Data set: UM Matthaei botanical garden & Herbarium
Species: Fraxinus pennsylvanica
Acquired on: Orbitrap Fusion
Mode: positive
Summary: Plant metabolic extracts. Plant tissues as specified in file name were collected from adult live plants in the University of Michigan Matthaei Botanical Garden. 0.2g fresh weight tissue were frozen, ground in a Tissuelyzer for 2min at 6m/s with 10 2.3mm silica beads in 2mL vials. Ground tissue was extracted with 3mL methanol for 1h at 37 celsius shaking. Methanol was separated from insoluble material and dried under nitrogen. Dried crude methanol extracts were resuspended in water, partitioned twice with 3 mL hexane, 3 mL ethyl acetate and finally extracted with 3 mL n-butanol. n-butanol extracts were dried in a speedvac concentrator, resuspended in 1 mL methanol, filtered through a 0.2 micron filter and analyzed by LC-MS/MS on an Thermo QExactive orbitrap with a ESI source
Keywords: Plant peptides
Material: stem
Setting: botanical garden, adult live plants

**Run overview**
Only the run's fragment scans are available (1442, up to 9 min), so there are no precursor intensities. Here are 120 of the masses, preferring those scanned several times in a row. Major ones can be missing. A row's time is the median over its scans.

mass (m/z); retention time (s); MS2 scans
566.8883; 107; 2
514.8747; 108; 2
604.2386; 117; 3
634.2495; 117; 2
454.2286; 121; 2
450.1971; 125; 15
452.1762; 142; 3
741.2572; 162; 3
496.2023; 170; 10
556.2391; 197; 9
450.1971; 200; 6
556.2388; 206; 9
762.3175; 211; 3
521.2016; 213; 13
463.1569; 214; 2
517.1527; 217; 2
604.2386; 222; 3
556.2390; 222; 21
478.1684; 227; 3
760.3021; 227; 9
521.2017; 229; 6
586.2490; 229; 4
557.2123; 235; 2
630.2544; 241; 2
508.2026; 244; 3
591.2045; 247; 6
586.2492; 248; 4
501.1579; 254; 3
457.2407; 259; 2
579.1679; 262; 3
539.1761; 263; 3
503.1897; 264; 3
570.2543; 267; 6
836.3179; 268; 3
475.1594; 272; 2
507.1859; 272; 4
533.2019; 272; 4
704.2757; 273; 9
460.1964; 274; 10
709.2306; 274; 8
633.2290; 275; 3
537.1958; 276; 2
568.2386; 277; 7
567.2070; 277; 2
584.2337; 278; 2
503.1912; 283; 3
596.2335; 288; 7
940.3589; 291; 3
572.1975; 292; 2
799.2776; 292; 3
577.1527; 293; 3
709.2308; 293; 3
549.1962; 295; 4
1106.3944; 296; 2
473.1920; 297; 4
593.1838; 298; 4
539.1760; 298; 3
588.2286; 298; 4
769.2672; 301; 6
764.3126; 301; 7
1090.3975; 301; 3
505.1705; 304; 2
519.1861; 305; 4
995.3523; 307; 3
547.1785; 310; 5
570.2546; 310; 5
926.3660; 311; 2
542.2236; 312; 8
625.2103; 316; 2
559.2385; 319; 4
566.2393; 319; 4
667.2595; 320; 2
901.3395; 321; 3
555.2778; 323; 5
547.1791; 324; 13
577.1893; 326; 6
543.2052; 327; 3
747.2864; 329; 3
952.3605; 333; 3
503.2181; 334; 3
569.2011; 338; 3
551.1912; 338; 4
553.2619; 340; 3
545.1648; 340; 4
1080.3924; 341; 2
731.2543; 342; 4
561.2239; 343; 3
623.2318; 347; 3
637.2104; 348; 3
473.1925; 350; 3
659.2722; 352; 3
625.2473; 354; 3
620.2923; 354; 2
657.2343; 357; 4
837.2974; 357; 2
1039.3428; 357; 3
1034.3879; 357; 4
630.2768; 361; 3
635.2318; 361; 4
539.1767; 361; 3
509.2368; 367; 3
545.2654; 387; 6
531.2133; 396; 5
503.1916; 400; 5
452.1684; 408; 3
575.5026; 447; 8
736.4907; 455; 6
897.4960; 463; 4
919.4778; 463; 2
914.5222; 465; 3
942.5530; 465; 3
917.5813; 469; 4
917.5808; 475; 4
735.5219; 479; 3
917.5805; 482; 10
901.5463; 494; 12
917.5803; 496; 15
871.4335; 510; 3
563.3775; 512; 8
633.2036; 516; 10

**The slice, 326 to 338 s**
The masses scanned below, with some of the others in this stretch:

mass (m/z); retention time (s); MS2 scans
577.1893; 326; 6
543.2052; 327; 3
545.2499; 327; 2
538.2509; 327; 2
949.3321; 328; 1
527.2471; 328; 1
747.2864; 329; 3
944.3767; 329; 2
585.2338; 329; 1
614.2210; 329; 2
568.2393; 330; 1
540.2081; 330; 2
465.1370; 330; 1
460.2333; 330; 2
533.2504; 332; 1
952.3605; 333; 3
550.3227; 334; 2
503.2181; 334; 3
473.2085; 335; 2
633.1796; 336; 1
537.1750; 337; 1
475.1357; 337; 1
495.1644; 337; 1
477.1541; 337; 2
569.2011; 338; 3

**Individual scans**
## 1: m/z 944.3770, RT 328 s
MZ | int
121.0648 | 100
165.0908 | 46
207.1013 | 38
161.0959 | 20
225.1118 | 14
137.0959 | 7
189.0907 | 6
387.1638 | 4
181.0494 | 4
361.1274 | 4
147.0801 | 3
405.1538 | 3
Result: Small ions: 137.0959 C9H13O+, 121.0648 C8H9O+. No formula scored well. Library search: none.

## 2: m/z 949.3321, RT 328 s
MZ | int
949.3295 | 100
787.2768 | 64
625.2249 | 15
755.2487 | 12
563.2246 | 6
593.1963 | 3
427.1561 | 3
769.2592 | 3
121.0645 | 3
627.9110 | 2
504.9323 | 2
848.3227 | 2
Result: Neutral losses: C6H10O5 to 787.2768, C12H20O10 to 625.2249. No formula scored well. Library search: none.

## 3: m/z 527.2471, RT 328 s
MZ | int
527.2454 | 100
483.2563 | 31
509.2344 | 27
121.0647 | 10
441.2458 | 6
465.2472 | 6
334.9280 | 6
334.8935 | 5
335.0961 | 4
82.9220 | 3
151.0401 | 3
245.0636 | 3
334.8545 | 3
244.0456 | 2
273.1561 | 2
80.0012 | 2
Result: Ion formula C24H40NaO11+; adduct and structure open.
Peaks: 121.0647 C8H9O+; 245.0636 C8H14NaO7+; 335.0961 C13H19O10+; 441.2458 C21H38NaO8+; 483.2563 C23H40NaO9+; 509.2344 C24H38NaO10+; 527.2454 C24H40NaO11+ (precursor)

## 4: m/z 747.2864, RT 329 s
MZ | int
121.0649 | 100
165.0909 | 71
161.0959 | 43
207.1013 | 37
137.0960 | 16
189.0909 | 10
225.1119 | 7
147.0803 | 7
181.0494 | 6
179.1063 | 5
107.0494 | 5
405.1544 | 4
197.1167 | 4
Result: Ranked ion formulas (unconfirmed): C37H47O16+, score 0.86. Top candidate: [M+H]+ of C37H46O16. If C37H47O16+: assigned ions: 225.1119 C12H17O4+, 207.1013 C12H15O3+, 189.0909 C12H13O2+, 181.0494 C9H9O4+, 179.1063 C11H15O2+, 165.0909 C10H13O2+, 161.0959 C11H13O+, 147.0803 C10H11O+, 137.0960 C9H13O+, 121.0649 C8H9O+, 107.0494 C7H7O+. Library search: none.

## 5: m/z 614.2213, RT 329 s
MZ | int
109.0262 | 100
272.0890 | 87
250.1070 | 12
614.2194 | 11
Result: Ranked ion formulas (unconfirmed): C29H37NNaO12+, score 0.28. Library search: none.

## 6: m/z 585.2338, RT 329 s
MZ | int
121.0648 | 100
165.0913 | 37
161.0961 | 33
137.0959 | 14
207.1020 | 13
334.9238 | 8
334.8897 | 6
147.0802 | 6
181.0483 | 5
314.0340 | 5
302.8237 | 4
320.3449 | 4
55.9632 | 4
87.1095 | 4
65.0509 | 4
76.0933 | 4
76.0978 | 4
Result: Small ions: 165.0913 C10H13O2+, 137.0959 C9H13O+, 121.0648 C8H9O+. Ranked ion formulas (unconfirmed): C32H33N4O7+, score 0.08. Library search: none.

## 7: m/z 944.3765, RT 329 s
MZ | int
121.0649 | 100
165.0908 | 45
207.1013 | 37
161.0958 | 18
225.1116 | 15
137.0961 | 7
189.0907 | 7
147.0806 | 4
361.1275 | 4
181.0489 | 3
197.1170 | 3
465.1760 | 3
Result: Small ions: 137.0961 C9H13O+, 121.0649 C8H9O+. No formula scored well. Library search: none.

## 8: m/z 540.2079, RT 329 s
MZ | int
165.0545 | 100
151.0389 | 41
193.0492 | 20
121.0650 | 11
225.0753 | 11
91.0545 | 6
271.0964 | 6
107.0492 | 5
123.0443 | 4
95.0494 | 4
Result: Ion formula C25H34NO12+; adduct and structure open.
Peaks: 91.0545 C7H7+; 107.0492 C7H7O+; 121.0650 C8H9O+; 151.0389 C8H7O3+; 165.0545 C9H9O3+; 193.0492 C10H9O4+; 225.0753 C11H13O5+; 271.0964 C16H15O4+

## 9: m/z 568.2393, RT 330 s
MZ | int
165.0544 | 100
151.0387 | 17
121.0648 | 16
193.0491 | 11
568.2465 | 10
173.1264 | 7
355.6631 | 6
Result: Tentative composition C27H38NO12+.
Peaks: 121.0648 C8H9O+; 151.0387 C8H7O3+; 165.0544 C9H9O3+; 193.0491 C10H9O4+

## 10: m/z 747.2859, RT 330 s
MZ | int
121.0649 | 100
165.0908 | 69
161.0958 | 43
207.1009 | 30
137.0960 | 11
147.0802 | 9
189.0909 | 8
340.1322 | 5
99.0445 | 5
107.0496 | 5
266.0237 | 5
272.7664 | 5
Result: Small ions: 137.0960 C9H13O+, 121.0649 C8H9O+, 99.0445 C5H7O2+. No formula scored well. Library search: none.

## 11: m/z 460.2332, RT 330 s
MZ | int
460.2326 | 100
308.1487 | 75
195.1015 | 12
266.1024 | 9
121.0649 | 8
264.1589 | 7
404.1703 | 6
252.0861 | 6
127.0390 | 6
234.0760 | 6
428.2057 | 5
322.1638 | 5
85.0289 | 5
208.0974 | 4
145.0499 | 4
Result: Tentative composition C25H34NO7+.
Peaks: 85.0289 C4H5O2+; 121.0649 C8H9O+; 127.0390 C6H7O3+; 145.0499 C6H9O4+; 195.1015 C11H15O3+; 208.0974 C11H14NO3+; 234.0760 C12H12NO4+; 252.0861 C12H14NO5+; 264.1589 C15H22NO3+; 266.1024 C13H16NO5+; 308.1487 C16H22NO5+; 322.1638 C17H24NO5+; 404.1703 C21H26NO7+; 428.2057 C24H30NO6+; 460.2326 C25H34NO7+ (precursor)

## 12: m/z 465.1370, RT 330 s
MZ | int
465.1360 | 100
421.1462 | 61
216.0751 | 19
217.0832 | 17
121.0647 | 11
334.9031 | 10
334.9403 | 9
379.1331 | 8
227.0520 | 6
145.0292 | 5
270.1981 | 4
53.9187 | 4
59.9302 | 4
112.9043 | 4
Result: Ion C20H26NaO11+, likely [M+Na]+ of C20H26O11; structure open.
Peaks: 121.0647 C8H9O+; 145.0292 C9H5O2+; 216.0751 C11H13NaO3+•; 217.0832 C11H14NaO3+; 227.0520 C8H12NaO6+; 421.1462 C19H26NaO9+; 465.1360 C20H26NaO11+ (precursor)
Chance of each structure for C20H26O11 [M+Na]+: 0.18 CC=Cc1cc(OC)c(OC2OC(COC(=O)CC(=O)O)C(O)C(O)C2O)c(OC)c1 (in silico); 0.82 not listed

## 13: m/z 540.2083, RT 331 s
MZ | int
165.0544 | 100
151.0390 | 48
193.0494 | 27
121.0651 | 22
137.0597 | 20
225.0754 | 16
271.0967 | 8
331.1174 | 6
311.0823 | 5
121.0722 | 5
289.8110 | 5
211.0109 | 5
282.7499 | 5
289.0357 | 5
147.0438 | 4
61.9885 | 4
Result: Ion formula C25H34NO12+; adduct and structure open.
Peaks: 121.0651 C8H9O+; 137.0597 C8H9O2+; 147.0438 C9H7O2+; 151.0390 C8H7O3+; 165.0544 C9H9O3+; 193.0494 C10H9O4+; 225.0754 C11H13O5+; 271.0967 C16H15O4+; 331.1174 C18H19O6+

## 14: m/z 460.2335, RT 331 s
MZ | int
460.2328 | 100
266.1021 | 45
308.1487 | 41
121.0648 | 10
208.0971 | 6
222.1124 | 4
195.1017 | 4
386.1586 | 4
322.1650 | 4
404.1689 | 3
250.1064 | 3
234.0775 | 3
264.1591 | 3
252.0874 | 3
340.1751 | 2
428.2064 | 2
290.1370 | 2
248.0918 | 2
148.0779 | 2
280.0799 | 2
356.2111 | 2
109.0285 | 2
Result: Tentative composition C25H34NO7+.
Peaks: 121.0648 C8H9O+; 195.1017 C11H15O3+; 208.0971 C11H14NO3+; 222.1124 C12H16NO3+; 248.0918 C13H14NO4+; 250.1064 C13H16NO4+; 252.0874 C12H14NO5+; 264.1591 C15H22NO3+; 266.1021 C13H16NO5+; 308.1487 C16H22NO5+; 322.1650 C17H24NO5+; 340.1751 C17H26NO6+; 386.1586 C21H24NO6+; 404.1689 C21H26NO7+; 428.2064 C24H30NO6+; 460.2328 C25H34NO7+ (precursor)

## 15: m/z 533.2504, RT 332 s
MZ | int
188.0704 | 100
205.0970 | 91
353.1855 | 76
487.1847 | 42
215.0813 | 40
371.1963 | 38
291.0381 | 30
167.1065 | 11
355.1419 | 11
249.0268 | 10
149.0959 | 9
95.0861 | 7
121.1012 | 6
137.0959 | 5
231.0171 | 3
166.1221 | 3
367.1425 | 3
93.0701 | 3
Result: Tentative composition C27H37N2O9+.
Peaks: 95.0861 C7H11+; 121.1012 C9H13+; 137.0959 C9H13O+; 149.0959 C10H13O+; 167.1065 C10H15O2+; 188.0704 C11H10NO2+; 205.0970 C11H13N2O2+; 215.0813 C12H11N2O2+; 353.1855 C21H25N2O3+; 355.1419 C20H21NO5+•; 371.1963 C21H27N2O4+; 487.1847 C25H29NO9+•

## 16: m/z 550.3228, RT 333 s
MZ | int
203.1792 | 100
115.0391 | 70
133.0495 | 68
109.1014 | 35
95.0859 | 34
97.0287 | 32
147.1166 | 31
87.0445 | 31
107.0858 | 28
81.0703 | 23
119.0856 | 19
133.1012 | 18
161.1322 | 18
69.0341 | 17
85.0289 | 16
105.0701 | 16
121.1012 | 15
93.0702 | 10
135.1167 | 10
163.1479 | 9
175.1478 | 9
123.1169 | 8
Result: Ion C26H48NO11+, likely [M+NH4]+ of C26H44O11; structure open. Likely class: Prenol lipids.
Peaks: 69.0341 C4H5O+; 81.0703 C6H9+; 85.0289 C4H5O2+; 87.0445 C4H7O2+; 93.0702 C7H9+; 95.0859 C7H11+; 97.0287 C5H5O2+; 105.0701 C8H9+; 107.0858 C8H11+; 109.1014 C8H13+; 115.0391 C5H7O3+; 119.0856 C9H11+; 121.1012 C9H13+; 123.1169 C9H15+; 133.0495 C5H9O4+; 133.1012 C10H13+; 135.1167 C10H15+; 147.1166 C11H15+; 161.1322 C12H17+; 163.1479 C12H19+; 175.1478 C13H19+; 203.1792 C15H23+

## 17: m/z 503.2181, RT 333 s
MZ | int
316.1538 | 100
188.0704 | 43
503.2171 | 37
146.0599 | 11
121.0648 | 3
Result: Tentative composition C29H31N2O6+.
Peaks: 146.0599 C9H8NO+; 188.0704 C11H10NO2+; 316.1538 C18H22NO4+; 503.2171 C29H31N2O6+ (precursor)

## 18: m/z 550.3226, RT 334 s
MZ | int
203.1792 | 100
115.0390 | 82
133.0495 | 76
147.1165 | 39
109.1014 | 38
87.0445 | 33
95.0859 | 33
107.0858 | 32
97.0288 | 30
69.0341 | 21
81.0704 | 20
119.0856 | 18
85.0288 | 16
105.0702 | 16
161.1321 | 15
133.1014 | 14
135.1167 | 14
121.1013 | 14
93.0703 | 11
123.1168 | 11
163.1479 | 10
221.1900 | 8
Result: Ion C26H48NO11+, likely [M+NH4]+ of C26H44O11; structure open. Likely class: Prenol lipids.
Peaks: 69.0341 C4H5O+; 81.0704 C6H9+; 85.0288 C4H5O2+; 87.0445 C4H7O2+; 93.0703 C7H9+; 95.0859 C7H11+; 97.0288 C5H5O2+; 105.0702 C8H9+; 107.0858 C8H11+; 109.1014 C8H13+; 115.0390 C5H7O3+; 119.0856 C9H11+; 121.1013 C9H13+; 123.1168 C9H15+; 133.0495 C5H9O4+; 133.1014 C10H13+; 135.1167 C10H15+; 147.1165 C11H15+; 161.1321 C12H17+; 163.1479 C12H19+; 203.1792 C15H23+; 221.1900 C15H25O+

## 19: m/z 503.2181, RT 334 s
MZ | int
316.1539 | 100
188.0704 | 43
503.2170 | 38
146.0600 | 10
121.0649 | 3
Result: Tentative composition C29H31N2O6+.
Peaks: 146.0600 C9H8NO+; 188.0704 C11H10NO2+; 316.1539 C18H22NO4+; 503.2170 C29H31N2O6+ (precursor)

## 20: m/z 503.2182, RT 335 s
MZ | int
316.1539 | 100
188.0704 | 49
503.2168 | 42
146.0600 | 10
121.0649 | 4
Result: Tentative composition C29H31N2O6+.
Peaks: 146.0600 C9H8NO+; 188.0704 C11H10NO2+; 316.1539 C18H22NO4+; 503.2168 C29H31N2O6+ (precursor)

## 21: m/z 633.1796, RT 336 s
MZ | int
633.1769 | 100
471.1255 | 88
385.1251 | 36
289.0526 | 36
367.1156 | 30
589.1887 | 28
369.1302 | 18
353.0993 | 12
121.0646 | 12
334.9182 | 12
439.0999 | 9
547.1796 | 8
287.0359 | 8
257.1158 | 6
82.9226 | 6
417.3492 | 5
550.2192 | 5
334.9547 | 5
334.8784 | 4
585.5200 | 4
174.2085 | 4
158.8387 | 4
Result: Ion C28H34NaO15+, likely [M+Na]+ of C28H34O15; structure open.
Peaks: 121.0646 C8H9O+; 289.0526 C9H14NaO9+; 353.0993 C18H18NaO6+; 367.1156 C19H20NaO6+; 369.1302 C19H22NaO6+; 385.1251 C19H22NaO7+; 439.0999 C21H20NaO9+; 471.1255 C22H24NaO10+; 589.1887 C27H34NaO13+; 633.1769 C28H34NaO15+ (precursor)
Chance of each structure for C28H34O15 [M+Na]+: 0.13 CC=C1C(OC2OC(COC(=O)CC(=O)O)C(O)C(O)C2O)OC=C(C(=O)OC)C1CC(=O)OCCc1ccc(O)cc1 (in silico); 0.87 not listed

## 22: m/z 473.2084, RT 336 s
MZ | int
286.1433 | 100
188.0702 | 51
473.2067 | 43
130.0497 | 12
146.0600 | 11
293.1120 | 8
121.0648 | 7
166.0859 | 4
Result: Small ions: 130.0497 C5H8NO3+, 121.0648 C8H9O+. Ranked ion formulas (unconfirmed): C23H34N2NaO5S+, score 0.10. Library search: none.

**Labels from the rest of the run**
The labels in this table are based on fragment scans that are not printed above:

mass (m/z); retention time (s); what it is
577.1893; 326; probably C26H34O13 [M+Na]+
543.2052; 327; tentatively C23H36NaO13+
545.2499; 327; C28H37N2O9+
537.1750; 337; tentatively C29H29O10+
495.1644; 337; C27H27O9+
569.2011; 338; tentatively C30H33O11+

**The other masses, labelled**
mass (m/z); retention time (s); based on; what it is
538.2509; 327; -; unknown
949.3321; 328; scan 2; unknown
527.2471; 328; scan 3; C24H40NaO11+
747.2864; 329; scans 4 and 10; unknown
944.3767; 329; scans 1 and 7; unknown
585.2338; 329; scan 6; unknown
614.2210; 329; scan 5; unknown
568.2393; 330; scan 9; tentatively C27H38NO12+
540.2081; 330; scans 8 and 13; C25H34NO12+
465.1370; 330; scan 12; probably C20H26O11 [M+Na]+
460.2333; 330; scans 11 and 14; tentatively C25H34NO7+
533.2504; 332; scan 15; tentatively C27H37N2O9+
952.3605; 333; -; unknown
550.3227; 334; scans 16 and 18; probably C26H44O11 [M+NH4]+
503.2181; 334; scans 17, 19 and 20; tentatively C29H31N2O6+
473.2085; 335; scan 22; unknown
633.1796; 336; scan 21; probably C28H34O15 [M+Na]+
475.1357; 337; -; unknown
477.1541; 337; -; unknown